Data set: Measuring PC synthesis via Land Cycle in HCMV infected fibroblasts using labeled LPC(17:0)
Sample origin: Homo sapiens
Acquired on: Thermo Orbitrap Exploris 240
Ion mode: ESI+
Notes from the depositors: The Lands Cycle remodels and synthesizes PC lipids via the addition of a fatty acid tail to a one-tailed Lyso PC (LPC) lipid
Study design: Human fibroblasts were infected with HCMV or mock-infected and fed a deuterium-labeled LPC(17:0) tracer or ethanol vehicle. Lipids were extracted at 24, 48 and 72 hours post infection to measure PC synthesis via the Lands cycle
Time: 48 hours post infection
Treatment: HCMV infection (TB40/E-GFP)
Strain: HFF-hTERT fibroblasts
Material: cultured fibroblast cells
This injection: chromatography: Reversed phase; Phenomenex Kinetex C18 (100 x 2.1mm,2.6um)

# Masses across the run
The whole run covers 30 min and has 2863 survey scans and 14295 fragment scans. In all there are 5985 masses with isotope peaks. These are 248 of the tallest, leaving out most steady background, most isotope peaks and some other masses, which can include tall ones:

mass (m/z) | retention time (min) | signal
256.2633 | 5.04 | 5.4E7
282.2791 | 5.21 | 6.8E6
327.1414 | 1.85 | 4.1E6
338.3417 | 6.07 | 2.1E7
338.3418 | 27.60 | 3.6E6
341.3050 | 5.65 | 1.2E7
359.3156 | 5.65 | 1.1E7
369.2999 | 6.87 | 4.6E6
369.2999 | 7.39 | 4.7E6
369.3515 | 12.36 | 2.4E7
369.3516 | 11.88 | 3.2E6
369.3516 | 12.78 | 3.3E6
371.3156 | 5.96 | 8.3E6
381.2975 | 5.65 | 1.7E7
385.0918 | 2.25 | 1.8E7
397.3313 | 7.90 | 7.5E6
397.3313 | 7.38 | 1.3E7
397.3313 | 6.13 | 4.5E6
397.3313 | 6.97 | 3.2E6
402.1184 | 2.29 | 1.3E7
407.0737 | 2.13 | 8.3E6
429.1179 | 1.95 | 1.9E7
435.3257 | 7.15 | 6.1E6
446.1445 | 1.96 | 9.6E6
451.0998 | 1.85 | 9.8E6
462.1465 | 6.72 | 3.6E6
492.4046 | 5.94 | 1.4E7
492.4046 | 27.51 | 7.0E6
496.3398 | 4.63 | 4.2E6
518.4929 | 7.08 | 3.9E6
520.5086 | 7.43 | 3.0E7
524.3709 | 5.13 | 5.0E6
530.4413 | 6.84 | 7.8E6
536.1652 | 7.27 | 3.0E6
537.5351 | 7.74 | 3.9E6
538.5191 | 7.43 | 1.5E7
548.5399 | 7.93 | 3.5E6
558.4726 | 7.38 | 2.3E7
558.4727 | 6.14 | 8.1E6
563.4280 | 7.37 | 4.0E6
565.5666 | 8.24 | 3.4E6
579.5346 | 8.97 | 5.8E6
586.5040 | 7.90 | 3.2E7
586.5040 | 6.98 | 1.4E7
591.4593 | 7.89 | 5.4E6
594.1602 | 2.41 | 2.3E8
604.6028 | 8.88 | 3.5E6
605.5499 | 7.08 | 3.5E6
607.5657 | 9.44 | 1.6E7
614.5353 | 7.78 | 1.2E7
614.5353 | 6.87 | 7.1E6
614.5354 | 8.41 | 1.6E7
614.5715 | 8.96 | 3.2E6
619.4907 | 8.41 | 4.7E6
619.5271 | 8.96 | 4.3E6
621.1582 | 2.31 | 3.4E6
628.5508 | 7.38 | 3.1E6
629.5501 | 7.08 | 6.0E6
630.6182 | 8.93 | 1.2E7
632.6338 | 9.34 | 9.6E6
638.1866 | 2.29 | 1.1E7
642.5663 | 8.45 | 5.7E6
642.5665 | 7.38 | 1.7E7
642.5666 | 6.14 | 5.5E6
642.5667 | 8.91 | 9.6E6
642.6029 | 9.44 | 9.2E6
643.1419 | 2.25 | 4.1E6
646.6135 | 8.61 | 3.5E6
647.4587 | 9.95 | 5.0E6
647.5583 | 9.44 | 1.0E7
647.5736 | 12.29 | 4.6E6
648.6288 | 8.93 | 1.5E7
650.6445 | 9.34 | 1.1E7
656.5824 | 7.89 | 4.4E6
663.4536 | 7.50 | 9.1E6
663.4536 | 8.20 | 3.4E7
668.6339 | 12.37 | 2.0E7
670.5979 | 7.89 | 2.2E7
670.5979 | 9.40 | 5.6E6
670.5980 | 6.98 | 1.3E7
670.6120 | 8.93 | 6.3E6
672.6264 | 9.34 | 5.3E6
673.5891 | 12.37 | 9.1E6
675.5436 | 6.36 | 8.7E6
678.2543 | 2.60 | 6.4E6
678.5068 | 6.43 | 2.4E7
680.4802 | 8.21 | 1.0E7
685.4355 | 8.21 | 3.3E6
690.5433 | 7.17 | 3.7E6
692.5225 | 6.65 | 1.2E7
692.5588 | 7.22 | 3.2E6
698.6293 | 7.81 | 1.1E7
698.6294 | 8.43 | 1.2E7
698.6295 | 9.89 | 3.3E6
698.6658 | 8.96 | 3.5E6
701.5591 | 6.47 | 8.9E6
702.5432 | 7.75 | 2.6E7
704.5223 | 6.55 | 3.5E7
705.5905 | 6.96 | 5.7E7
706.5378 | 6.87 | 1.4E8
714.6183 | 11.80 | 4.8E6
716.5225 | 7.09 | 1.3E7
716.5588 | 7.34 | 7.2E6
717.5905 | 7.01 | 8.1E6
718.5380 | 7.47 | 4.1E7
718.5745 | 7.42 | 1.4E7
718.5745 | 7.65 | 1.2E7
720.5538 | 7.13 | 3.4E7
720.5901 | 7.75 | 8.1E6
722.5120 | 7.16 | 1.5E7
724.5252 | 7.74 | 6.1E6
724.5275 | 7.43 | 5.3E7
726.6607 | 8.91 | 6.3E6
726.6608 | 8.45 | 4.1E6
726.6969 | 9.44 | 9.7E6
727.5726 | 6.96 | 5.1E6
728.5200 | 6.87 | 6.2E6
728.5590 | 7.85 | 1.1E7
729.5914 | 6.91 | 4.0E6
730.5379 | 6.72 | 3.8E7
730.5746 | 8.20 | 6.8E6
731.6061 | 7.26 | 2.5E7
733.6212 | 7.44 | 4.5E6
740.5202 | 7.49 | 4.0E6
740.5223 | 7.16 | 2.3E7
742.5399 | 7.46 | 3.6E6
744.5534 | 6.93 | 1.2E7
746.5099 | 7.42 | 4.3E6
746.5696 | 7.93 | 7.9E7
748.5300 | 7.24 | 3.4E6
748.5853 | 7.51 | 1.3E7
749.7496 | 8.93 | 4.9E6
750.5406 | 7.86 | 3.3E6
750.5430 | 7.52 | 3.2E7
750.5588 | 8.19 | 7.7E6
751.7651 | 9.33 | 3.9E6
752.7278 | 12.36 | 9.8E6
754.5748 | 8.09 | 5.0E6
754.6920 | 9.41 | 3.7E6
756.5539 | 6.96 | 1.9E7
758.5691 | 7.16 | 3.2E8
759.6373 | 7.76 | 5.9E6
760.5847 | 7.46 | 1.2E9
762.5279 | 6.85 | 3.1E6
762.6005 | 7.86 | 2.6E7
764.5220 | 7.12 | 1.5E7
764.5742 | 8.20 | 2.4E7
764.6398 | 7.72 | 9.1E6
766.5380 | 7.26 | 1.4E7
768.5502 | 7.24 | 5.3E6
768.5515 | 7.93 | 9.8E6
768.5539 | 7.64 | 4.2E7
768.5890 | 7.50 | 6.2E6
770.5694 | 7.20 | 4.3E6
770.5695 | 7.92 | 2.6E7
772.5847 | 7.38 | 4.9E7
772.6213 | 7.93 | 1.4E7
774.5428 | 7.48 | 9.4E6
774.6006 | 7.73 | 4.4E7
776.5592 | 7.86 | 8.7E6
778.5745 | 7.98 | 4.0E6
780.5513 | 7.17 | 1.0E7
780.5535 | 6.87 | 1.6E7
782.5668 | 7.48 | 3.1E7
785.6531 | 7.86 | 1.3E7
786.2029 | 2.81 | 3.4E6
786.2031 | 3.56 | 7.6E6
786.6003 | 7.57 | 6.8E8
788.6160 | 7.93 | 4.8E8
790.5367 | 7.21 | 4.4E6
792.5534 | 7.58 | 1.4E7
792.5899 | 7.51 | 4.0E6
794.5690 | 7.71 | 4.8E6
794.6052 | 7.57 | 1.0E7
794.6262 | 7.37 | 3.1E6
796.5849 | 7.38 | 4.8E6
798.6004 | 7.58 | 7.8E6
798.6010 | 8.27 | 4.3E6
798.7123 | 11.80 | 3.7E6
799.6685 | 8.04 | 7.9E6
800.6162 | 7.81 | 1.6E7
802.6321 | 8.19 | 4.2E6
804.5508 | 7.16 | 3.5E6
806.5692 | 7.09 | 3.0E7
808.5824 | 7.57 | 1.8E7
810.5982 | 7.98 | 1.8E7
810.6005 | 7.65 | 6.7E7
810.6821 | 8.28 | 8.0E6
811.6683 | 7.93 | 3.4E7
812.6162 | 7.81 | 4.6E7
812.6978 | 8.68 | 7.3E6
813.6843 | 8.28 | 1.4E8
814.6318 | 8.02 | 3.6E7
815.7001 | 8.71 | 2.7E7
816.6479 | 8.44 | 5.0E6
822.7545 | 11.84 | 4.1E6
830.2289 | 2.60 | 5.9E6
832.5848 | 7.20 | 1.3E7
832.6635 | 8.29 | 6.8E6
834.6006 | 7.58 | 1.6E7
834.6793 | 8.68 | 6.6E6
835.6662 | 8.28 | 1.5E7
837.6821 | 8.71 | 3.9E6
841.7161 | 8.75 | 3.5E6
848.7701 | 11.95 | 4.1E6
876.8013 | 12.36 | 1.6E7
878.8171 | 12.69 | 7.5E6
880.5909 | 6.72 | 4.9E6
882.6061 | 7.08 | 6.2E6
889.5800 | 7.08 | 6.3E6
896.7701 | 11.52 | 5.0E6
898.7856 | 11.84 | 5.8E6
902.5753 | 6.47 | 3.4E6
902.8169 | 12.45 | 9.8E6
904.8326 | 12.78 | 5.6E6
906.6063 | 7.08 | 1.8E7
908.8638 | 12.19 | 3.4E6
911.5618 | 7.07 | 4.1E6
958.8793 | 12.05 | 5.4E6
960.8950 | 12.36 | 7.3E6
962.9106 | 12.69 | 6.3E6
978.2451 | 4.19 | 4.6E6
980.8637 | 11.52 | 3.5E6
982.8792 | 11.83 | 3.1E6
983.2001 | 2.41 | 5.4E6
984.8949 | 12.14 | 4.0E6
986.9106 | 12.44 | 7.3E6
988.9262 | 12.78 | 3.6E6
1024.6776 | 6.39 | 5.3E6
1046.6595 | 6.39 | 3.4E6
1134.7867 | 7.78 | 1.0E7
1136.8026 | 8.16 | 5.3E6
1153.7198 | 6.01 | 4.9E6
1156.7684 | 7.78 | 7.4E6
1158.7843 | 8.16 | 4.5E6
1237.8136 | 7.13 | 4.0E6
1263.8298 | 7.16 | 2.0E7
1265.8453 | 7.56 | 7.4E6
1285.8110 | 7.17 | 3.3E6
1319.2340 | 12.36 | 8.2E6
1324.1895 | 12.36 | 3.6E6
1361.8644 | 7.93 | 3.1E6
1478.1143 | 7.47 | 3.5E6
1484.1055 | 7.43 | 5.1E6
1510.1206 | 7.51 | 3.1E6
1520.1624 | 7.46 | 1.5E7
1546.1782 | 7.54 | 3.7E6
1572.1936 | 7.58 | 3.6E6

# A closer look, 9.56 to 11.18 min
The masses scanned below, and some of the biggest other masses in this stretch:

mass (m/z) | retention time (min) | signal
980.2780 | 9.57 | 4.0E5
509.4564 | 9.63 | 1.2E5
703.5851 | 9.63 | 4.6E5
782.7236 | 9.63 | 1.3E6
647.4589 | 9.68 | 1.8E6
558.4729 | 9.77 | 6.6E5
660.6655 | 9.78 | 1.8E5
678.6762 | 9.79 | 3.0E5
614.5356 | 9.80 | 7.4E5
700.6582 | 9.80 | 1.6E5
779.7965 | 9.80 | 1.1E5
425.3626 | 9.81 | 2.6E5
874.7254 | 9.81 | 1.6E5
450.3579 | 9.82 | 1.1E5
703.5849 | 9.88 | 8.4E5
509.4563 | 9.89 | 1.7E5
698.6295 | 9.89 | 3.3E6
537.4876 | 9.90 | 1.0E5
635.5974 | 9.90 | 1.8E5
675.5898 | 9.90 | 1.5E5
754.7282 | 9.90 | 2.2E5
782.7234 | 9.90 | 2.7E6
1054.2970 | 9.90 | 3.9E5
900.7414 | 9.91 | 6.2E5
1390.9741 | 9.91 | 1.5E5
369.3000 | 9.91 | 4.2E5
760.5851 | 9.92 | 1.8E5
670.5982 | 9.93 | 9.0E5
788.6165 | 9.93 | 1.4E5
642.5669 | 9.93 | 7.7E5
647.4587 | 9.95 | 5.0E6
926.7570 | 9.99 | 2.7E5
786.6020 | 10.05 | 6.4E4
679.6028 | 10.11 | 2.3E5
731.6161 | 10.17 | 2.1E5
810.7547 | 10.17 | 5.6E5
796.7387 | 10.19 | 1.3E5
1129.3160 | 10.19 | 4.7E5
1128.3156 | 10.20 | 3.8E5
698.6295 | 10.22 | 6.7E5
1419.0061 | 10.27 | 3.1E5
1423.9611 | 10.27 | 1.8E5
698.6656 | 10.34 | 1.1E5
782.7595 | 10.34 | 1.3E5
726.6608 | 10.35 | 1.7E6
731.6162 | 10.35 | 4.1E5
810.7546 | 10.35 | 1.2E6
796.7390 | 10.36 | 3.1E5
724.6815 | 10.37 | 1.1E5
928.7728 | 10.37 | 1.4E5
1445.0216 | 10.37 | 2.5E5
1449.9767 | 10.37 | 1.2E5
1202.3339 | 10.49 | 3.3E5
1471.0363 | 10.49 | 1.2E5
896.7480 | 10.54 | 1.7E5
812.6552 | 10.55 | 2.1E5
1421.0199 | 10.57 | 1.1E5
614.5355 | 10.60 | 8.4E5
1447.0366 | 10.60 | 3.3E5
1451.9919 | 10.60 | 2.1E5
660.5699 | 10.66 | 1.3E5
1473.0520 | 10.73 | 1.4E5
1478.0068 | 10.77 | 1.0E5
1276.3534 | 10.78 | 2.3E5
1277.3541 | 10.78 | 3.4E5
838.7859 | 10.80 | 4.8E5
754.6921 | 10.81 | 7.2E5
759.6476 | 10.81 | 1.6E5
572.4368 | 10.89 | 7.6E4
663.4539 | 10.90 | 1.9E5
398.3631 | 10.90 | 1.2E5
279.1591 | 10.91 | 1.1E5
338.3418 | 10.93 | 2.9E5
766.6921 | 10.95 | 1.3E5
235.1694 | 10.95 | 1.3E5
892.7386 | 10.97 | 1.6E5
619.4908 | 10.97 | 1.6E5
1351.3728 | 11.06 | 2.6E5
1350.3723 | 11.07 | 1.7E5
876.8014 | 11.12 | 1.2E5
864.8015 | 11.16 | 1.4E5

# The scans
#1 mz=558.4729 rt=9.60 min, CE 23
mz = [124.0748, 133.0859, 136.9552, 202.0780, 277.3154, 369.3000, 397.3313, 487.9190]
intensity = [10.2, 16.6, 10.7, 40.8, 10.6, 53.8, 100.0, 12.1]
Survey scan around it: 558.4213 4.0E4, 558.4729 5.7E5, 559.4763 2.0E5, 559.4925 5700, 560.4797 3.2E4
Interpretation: Ion C32H64NO6+, likely [M+NH4]+ of C32H60O6; structure open. Estimated probability 0.97.
Peak formulas, by exact mass: 369.3000 C22H41O4+ | 397.3313 C24H45O4+
Ranked candidates for C32H60O6 [M+NH4]+: 2,2-bis(octanoyloxymethyl)butyl decanoate, CCCCCCCCCC(=O)OCC(CC)(COC(=O)CCCCCCC)COC(=O)CCCCCCC 0.08 | something else 0.92

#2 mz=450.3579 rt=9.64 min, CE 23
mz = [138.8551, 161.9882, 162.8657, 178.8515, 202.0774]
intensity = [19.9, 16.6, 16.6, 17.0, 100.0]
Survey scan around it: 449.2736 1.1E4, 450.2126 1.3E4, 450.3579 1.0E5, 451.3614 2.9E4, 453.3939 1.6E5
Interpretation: Tentative composition C27H48NO4+.

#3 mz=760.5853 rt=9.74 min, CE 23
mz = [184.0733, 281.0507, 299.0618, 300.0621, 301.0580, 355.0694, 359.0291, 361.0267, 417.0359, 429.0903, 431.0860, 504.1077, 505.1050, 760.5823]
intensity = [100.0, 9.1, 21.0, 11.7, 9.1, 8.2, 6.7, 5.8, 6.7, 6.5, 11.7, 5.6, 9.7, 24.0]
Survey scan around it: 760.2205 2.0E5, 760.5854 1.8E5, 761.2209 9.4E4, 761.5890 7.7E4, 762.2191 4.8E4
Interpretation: Ion C42H83NO8P+, likely [M+H]+ of C42H82NO8P; structure open. Estimated probability 0.92.
Peak formulas, by exact mass: 184.0733 C5H15NO4P+ | 760.5823 C42H83NO8P+ precursor

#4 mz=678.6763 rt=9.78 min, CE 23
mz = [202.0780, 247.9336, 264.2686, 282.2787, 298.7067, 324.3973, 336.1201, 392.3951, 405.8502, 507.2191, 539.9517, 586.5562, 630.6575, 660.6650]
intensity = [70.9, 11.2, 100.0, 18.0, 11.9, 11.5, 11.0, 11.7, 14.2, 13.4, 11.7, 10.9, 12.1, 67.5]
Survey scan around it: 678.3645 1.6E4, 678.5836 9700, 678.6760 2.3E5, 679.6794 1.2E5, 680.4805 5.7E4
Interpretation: Fragments are those of a ceramide. Mass fits Cer 18:1;O2/26:0, C44H87NO3, as [M+H]+.
Peak formulas, by exact mass: 264.2686 C18H34N+ | 282.2787 C18H36NO+ | 660.6650 C44H86NO2+ loss of H2O

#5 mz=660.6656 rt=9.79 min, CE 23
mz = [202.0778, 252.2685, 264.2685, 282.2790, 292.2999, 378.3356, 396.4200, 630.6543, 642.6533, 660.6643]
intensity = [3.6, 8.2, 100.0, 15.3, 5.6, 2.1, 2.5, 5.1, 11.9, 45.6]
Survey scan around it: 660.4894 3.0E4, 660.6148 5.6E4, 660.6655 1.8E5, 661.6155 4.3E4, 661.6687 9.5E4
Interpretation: Comes out with scan 4, and together they fit one molecule, C44H87NO3, as [M+H]+ there and [M+H-H2O]+ here. So this ion is probably C44H86NO2+.
Peak formulas, by exact mass: 252.2685 C17H34N+ | 264.2685 C18H34N+ | 282.2790 C18H36NO+ | 292.2999 C20H38N+ | 630.6543 C43H84NO+ loss of CH2O | 642.6533 C44H84NO+ loss of H2O | 660.6643 C44H86NO2+ precursor

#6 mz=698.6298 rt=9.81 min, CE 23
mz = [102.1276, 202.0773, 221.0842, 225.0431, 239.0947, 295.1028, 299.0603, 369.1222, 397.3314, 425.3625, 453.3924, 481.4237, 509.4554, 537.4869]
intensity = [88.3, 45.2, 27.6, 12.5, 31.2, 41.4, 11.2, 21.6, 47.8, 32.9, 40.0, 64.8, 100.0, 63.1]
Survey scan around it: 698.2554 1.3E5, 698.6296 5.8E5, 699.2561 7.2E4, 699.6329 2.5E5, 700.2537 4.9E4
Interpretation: The ion is C42H84NO6+. Estimated probability 0.99.
Peak formulas, by exact mass: 397.3314 C24H45O4+ | 425.3625 C26H49O4+ | 453.3924 C28H53O4+ | 481.4237 C30H57O4+ | 509.4554 C32H61O4+ | 537.4869 C34H65O4+

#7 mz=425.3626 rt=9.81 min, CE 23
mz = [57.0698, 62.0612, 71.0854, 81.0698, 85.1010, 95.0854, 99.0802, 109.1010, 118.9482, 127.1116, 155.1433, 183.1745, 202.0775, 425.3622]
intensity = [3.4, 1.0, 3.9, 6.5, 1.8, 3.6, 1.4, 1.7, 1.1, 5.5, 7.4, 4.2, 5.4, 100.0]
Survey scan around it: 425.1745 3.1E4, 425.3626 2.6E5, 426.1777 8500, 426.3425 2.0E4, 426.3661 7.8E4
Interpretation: The ion is C26H49O4+. Possibly formed in the source. Estimated probability 1.00.
Peak formulas, by exact mass: 57.0698 C4H9+ | 71.0854 C5H11+ | 81.0698 C6H9+ | 85.1010 C6H13+ | 95.0854 C7H11+ | 99.0802 C6H11O+ | 109.1010 C8H13+ | 127.1116 C8H15O+ | 155.1433 C10H19O+ | 183.1745 C12H23O+ | 425.3622 C26H49O4+ precursor

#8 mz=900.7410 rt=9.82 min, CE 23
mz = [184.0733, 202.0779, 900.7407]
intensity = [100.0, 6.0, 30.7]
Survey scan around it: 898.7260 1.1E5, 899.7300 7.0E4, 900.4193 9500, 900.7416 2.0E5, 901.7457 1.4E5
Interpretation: Lipid: PC 44:1 (C52H102NO8P, [M+H]+). Sum composition; the individual chains are not resolved.
Peak formulas, by exact mass: 184.0733 C5H15NO4P+ | 900.7407 C52H103NO8P+ precursor

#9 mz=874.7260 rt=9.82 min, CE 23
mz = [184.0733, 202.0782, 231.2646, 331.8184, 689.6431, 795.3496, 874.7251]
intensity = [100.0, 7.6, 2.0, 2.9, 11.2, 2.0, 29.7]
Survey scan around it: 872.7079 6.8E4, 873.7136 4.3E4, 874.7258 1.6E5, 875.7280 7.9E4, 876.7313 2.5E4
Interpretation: PC 42:0, C50H100NO8P, [M+H]+; phosphatidylcholine by its class-specific fragments. Only the total of carbons and double bonds is known.
Peak formulas, by exact mass: 184.0733 C5H15NO4P+ | 689.6431 C45H85O4+ | 874.7251 C50H101NO8P+ precursor

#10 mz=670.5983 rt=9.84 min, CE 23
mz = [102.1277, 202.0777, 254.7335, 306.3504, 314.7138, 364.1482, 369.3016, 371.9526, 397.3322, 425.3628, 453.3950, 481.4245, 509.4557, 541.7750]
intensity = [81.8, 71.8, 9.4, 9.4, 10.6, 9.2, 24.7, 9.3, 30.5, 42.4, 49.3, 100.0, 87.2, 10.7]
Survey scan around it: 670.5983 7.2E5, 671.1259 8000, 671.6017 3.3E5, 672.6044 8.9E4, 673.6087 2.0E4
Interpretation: The ion is C40H80NO6+. Estimated probability 0.97.
Peak formulas, by exact mass: 425.3628 C26H49O4+ | 481.4245 C30H57O4+ | 509.4557 C32H61O4+

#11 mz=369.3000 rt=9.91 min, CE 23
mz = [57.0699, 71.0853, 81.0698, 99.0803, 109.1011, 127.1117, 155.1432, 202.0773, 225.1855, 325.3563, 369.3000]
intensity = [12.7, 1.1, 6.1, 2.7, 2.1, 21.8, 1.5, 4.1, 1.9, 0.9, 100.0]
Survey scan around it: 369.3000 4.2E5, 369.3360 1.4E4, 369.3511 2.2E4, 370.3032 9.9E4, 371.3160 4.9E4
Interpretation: The ion is C22H41O4+. Possibly formed in the source. Estimated probability 1.00.
Peak formulas, by exact mass: 57.0699 C4H9+ | 71.0853 C5H11+ | 81.0698 C6H9+ | 99.0803 C6H11O+ | 109.1011 C8H13+ | 127.1117 C8H15O+ | 155.1432 C10H19O+ | 225.1855 C14H25O2+ | 369.3000 C22H41O4+ precursor

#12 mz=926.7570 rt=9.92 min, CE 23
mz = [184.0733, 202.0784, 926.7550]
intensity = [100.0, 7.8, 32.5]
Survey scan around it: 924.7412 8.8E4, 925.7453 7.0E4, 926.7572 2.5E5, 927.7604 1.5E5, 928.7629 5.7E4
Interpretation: Fragments are those of a phosphatidylcholine. Mass fits PC 46:2, C54H104NO8P, as [M+H]+.
Peak formulas, by exact mass: 184.0733 C5H15NO4P+ | 926.7550 C54H105NO8P+ precursor

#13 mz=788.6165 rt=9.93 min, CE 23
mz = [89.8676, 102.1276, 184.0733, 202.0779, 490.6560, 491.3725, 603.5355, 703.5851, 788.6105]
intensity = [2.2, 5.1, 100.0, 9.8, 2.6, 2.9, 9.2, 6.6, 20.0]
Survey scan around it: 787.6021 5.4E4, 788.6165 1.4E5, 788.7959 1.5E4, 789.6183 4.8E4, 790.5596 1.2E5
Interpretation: Fragments are those of a phosphatidylcholine. Mass fits PC 36:1, C44H86NO8P, as [M+H]+. Sum composition; the individual chains are not resolved.
Peak formulas, by exact mass: 102.1276 C6H16N+ | 184.0733 C5H15NO4P+ | 603.5355 C39H71O4+ | 788.6105 C44H87NO8P+ precursor

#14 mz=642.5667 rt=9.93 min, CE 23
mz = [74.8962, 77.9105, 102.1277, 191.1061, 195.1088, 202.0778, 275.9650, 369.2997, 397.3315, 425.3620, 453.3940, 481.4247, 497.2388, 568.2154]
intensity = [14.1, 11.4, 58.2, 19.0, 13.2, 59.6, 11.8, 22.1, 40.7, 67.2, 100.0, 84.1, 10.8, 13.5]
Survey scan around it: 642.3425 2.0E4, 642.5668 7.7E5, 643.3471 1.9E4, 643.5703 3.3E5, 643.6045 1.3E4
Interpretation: The ion is C38H76NO6+. Estimated probability 1.00. Likely class: Glycerolipids.
Peak formulas, by exact mass: 191.1061 C12H15O2+ | 369.2997 C22H41O4+ | 397.3315 C24H45O4+ | 425.3620 C26H49O4+ | 453.3940 C28H53O4+ | 481.4247 C30H57O4+

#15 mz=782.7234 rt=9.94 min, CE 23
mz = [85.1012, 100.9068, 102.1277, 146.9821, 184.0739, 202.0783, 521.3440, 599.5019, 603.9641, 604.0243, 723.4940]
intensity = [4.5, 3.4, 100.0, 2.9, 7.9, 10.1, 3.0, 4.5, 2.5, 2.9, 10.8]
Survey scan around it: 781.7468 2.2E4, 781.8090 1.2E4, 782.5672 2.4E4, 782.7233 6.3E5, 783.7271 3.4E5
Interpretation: The ion is C48H96NO6+. Estimated probability 0.95.
Peak formulas, by exact mass: 85.1012 C6H13+

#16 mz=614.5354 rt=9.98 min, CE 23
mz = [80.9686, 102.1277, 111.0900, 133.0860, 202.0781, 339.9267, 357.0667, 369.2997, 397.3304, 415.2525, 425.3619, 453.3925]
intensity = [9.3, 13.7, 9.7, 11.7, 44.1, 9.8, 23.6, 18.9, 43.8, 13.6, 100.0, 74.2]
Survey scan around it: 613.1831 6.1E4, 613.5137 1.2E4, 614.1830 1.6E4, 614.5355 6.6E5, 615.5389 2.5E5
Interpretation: Ion C36H72NO6+, likely [M+NH4]+ of C36H68O6; structure open. Estimated probability 0.97.
Peak formulas, by exact mass: 369.2997 C22H41O4+ | 397.3304 C24H45O4+ | 425.3619 C26H49O4+ | 453.3925 C28H53O4+

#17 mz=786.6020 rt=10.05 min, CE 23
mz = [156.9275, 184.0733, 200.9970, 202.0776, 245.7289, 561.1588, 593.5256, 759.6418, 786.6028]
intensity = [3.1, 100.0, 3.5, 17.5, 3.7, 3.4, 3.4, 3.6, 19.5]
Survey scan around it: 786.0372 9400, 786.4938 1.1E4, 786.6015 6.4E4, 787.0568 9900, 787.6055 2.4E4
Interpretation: phosphatidylcholine; PC 36:2; C44H84NO8P; [M+H]+.
Peak formulas, by exact mass: 184.0733 C5H15NO4P+ | 786.6028 C44H85NO8P+ precursor

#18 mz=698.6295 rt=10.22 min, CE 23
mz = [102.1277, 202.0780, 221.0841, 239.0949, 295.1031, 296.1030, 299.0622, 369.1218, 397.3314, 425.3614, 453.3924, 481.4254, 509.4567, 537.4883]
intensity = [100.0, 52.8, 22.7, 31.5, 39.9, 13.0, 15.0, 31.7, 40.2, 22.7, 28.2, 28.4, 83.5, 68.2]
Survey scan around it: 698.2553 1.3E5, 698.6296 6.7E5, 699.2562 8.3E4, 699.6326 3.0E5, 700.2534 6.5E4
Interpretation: The ion is C42H84NO6+. Estimated probability 0.97.
Peak formulas, by exact mass: 397.3314 C24H45O4+ | 425.3614 C26H49O4+ | 453.3924 C28H53O4+ | 481.4254 C30H57O4+ | 509.4567 C32H61O4+ | 537.4883 C34H65O4+

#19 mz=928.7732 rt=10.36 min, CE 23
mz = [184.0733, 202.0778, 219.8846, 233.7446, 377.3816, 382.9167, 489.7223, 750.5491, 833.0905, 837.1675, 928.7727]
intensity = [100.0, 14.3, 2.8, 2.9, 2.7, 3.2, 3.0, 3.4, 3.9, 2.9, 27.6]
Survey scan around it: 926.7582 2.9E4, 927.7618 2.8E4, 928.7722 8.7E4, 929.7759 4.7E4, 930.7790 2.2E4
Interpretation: Fragments are those of a phosphatidylcholine. Mass fits PC 46:1, C54H106NO8P, as [M+H]+. Sum composition; the individual chains are not resolved.
Peak formulas, by exact mass: 184.0733 C5H15NO4P+ | 928.7727 C54H107NO8P+ precursor

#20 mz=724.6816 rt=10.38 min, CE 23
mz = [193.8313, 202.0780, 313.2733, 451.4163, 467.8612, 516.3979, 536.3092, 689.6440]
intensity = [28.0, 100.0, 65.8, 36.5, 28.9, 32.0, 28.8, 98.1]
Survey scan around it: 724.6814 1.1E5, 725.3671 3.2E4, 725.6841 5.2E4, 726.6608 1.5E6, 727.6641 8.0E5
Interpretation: Fragments are those of a diacylglycerol. Mass fits DG 16:0_26:1, C45H86O5, as [M+NH4]+.
Peak formulas, by exact mass: 313.2733 C19H37O3+ | 689.6440 C45H85O4+ loss of H2O + NH3

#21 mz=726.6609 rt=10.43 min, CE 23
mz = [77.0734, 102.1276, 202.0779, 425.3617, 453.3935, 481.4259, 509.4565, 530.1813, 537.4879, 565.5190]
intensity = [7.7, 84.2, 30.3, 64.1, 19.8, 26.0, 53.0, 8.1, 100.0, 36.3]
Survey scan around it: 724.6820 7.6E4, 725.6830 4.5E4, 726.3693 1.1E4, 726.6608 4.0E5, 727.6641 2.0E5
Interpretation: The ion is C44H88NO6+. Estimated probability 0.99.
Peak formulas, by exact mass: 425.3617 C26H49O4+ | 453.3935 C28H53O4+ | 481.4259 C30H57O4+ | 509.4565 C32H61O4+ | 537.4879 C34H65O4+ | 565.5190 C36H69O4+

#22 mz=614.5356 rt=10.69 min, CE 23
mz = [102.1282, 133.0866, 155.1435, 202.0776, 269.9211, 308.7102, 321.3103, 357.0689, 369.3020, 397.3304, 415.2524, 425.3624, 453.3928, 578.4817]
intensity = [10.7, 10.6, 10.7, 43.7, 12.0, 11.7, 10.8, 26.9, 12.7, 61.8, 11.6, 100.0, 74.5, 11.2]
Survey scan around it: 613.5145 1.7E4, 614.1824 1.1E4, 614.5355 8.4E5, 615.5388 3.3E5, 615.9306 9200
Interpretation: Ion C36H72NO6+, likely [M+NH4]+ of C36H68O6; structure open. Estimated probability 0.95.
Peak formulas, by exact mass: 155.1435 C10H19O+ | 397.3304 C24H45O4+ | 425.3624 C26H49O4+ | 453.3928 C28H53O4+

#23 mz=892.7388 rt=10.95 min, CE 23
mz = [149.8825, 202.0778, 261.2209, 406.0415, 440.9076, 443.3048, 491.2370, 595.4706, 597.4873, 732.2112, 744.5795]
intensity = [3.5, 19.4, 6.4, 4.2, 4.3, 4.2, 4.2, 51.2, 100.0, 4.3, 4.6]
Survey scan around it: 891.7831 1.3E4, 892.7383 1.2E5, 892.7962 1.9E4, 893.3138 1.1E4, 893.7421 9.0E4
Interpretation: Level 3: TG 54:8 | C57H94O6 | [M+NH4]+.
Peak formulas, by exact mass: 202.0778 C16H10+• | 261.2209 C18H29O+ | 595.4706 C39H63O4+ | 597.4873 C39H65O4+

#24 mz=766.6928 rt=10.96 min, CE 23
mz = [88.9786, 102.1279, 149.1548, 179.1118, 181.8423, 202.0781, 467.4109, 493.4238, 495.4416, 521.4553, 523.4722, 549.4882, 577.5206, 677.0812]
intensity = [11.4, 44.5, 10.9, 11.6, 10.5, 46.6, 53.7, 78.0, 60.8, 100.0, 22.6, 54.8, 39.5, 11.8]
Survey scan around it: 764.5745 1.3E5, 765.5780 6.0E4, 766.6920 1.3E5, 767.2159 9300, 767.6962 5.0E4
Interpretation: The ion is C47H92NO6+. Estimated probability 1.00.
Peak formulas, by exact mass: 493.4238 C31H57O4+ | 495.4416 C31H59O4+ | 521.4553 C33H61O4+ | 523.4722 C33H63O4+ | 549.4882 C35H65O4+

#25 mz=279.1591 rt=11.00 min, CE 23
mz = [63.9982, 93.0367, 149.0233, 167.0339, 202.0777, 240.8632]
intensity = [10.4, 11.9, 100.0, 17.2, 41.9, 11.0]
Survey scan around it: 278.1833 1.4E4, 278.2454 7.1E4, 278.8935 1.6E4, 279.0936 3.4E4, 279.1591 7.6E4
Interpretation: Ion C16H23O4+, likely [M+H]+ of C16H22O4; structure open. Estimated probability 0.95.
Peak formulas, by exact mass: 149.0233 C8H5O3+ | 167.0339 C8H7O4+

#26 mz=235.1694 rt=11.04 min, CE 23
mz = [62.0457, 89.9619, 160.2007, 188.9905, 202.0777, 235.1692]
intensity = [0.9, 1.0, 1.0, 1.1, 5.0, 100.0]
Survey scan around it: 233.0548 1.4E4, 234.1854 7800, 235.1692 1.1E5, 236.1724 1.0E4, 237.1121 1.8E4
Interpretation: Tentative composition C15H23O2+. This scan alone may not settle the call.

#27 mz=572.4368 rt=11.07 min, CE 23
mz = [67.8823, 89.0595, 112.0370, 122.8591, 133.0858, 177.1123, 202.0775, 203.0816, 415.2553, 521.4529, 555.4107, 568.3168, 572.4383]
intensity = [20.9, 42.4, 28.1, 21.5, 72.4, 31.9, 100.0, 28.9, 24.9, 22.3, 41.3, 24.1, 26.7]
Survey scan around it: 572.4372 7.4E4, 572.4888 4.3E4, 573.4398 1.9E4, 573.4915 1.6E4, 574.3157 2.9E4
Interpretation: The ion is C28H62NO10+.

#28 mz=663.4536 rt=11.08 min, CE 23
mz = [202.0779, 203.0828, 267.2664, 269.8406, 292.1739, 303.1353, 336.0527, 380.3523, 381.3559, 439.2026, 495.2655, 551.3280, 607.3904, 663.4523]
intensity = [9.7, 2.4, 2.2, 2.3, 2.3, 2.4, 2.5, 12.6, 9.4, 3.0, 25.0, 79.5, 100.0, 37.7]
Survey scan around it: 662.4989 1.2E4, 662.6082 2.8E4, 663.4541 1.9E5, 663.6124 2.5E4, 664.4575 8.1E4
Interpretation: [M+H]+ of C42H63O4P, probably Tris(2,4-di-tert-butylphenyl)phosphate, CC(C)(C)c1ccc(OP(=O)(Oc2ccc(C(C)(C)C)cc2C(C)(C)C)Oc2ccc(C(C)(C)C)cc2C(C)(C)C)c(C(C)(C)C)c1. Estimated probability 0.77. Likely class: Organic phosphoric acids and derivatives.
Peak formulas, by exact mass: 495.2655 C30H40O4P+ | 551.3280 C34H48O4P+ | 607.3904 C38H56O4P+ loss of C4H8 | 663.4523 C42H64O4P+ precursor
Ranked candidates for C42H63O4P [M+H]+: Tris(2,4-di-tert-butylphenyl)phosphate, CC(C)(C)c1ccc(OP(=O)(Oc2ccc(C(C)(C)C)cc2C(C)(C)C)Oc2ccc(C(C)(C)C)cc2C(C)(C)C)c(C(C)(C)C)c1 0.77 | something else 0.23

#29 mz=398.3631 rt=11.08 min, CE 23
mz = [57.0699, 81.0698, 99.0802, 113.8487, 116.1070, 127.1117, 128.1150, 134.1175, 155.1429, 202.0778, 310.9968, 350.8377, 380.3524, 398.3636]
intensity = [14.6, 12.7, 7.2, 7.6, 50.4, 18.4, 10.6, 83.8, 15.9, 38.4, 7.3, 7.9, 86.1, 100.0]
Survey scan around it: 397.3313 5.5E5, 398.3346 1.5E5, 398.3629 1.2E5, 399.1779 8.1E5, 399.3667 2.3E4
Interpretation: A weak lead: FA 18:1 amide of diisopropanolamine, C24H47NO3, [M+H]+. Estimated probability 0.58. The spectrum may be mixed.
Peak formulas, by exact mass: 57.0699 C4H9+ | 81.0698 C6H9+ | 99.0802 C6H11O+ | 116.1070 C6H14NO+ | 127.1117 C8H15O+ | 134.1175 C6H16NO2+ | 155.1429 C10H19O+ | 380.3524 C24H46NO2+ loss of H2O | 398.3636 C24H48NO3+ precursor

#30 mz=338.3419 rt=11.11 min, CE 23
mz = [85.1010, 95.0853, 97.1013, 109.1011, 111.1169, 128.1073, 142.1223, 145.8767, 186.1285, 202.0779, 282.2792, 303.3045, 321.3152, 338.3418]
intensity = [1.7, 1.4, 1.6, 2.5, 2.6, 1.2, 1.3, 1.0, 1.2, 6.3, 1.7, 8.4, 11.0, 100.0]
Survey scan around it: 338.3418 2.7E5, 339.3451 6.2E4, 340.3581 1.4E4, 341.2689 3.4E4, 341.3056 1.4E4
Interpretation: A weak lead: FA 22:1 amide, C22H43NO, [M+H]+. Estimated probability 0.52.
Peak formulas, by exact mass: 85.1010 C6H13+ | 95.0853 C7H11+ | 97.1013 C7H13+ | 109.1011 C8H13+ | 111.1169 C8H15+ | 128.1073 C7H14NO+ | 142.1223 C8H16NO+ | 282.2792 C18H36NO+ loss of C4H8 | 303.3045 C22H39+ loss of H2O + NH3 | 321.3152 C22H41O+ loss of NH3 | 338.3418 C22H44NO+ precursor

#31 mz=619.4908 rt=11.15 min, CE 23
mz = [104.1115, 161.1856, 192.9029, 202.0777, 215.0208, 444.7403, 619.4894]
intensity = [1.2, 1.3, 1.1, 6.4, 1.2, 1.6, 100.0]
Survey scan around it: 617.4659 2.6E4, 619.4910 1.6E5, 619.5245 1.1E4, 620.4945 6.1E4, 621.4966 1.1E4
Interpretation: The ion is C36H68NaO6+. This ion alone may not settle the call.

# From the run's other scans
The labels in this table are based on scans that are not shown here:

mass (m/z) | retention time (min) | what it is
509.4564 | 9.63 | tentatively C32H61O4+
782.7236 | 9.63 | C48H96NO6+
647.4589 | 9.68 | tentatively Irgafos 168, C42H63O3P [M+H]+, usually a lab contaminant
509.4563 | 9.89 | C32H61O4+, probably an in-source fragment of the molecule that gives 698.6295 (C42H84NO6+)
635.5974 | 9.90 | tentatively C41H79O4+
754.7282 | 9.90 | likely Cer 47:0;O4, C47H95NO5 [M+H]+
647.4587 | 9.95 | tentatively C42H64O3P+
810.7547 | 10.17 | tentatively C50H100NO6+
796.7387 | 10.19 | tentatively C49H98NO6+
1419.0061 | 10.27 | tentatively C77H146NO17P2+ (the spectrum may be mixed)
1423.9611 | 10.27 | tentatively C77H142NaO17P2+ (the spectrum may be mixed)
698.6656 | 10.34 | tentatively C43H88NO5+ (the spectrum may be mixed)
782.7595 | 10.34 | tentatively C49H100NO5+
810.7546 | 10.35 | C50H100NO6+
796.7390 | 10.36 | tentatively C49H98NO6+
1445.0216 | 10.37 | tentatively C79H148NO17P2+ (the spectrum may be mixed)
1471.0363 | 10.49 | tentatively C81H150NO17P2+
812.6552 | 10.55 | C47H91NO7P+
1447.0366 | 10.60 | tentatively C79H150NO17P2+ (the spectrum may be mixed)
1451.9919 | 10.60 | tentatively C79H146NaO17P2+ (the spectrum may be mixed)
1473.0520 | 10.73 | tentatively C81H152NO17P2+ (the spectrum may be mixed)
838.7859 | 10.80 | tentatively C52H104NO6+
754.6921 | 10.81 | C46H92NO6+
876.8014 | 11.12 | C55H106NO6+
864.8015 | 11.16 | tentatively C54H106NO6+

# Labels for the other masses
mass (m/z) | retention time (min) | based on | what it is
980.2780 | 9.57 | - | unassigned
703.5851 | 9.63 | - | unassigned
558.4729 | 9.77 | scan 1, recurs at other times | probably C32H60O6 [M+NH4]+ (perhaps background, or a peak's tail)
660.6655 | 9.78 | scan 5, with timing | probably [M+H-H2O]+ of the molecule that gives 678.6762 (Cer 18:1;O2/26:0)
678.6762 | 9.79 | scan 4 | Cer 18:1;O2/26:0, C44H87NO3 [M+H]+
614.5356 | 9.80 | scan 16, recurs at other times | probably C36H68O6 [M+NH4]+ (perhaps background, or a peak's tail)
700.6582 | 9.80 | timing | probably [M+Na]+ of the molecule that gives 678.6762 (Cer 18:1;O2/26:0)
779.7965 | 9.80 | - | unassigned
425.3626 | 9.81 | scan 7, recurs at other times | C26H49O4+ (perhaps background, or a peak's tail)
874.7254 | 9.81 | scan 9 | PC 42:0, C50H100NO8P [M+H]+
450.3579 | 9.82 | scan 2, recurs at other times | tentatively C27H48NO4+ (perhaps background, or a peak's tail)
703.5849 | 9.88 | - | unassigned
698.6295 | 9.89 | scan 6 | C42H84NO6+
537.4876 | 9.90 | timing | probably an in-source fragment of the molecule that gives 698.6295 (C42H84NO6+)
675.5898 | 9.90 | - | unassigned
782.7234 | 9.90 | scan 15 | C48H96NO6+
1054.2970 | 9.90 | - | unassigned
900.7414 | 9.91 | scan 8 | PC 44:1, C52H102NO8P [M+H]+
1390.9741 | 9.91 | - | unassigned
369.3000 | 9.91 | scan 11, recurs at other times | C22H41O4+ (perhaps background, or a peak's tail)
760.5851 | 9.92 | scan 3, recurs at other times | probably C42H82NO8P [M+H]+ (perhaps background, or a peak's tail)
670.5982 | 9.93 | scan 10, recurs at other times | C40H80NO6+ (perhaps background, or a peak's tail)
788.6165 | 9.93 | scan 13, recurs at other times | PC 36:1, C44H86NO8P [M+H]+ (perhaps background, or a peak's tail)
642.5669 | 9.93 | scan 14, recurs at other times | C38H76NO6+ (perhaps background, or a peak's tail)
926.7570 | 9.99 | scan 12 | PC 46:2, C54H104NO8P [M+H]+
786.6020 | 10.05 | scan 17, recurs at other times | PC 36:2, C44H84NO8P [M+H]+ (perhaps background, or a peak's tail)
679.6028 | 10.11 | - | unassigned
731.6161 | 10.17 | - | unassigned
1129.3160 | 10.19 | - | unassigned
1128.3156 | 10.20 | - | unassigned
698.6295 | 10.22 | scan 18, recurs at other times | C42H84NO6+ (perhaps background, or a peak's tail)
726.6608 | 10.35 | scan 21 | C44H88NO6+
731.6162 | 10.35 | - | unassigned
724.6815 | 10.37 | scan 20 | DG 16:0_26:1, C45H86O5 [M+NH4]+
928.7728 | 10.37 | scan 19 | PC 46:1, C54H106NO8P [M+H]+
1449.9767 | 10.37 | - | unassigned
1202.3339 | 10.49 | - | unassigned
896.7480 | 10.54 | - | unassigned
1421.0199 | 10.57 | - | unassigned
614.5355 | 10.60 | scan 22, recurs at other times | probably C36H68O6 [M+NH4]+ (perhaps background, or a peak's tail)
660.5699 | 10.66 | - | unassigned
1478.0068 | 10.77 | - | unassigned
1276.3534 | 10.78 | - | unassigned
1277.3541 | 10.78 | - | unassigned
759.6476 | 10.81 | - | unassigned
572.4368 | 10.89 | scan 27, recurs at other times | probably C28H62NO10+ (perhaps background, or a peak's tail)
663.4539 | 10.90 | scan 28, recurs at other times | likely Tris(2,4-di-tert-butylphenyl)phosphate, C42H63O4P [M+H]+, usually a lab contaminant (perhaps background, or a peak's tail)
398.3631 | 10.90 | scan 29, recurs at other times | tentatively FA 18:1 amide of diisopropanolamine, C24H47NO3 [M+H]+ (the spectrum may be mixed), usually a lab contaminant (perhaps background, or a peak's tail)
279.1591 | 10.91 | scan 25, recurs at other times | probably C16H22O4 [M+H]+ (perhaps background, or a peak's tail)
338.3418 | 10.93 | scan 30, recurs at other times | tentatively FA 22:1 amide, C22H43NO [M+H]+, usually a lab contaminant (perhaps background, or a peak's tail)
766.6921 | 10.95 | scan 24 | C47H92NO6+
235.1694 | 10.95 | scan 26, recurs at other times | tentatively C15H23O2+ (perhaps background, or a peak's tail)
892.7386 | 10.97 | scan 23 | TG 54:8, C57H94O6 [M+NH4]+
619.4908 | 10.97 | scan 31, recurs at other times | probably C36H68NaO6+ (perhaps background, or a peak's tail)
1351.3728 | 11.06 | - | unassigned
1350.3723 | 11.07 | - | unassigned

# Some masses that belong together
- At 9.79 min, 3 masses probably come from one molecule, Cer 18:1;O2/26:0 (C44H87NO3): 678.6762 [M+H]+, 700.6582 [M+Na]+ and 660.6655 [M+H-H2O]+.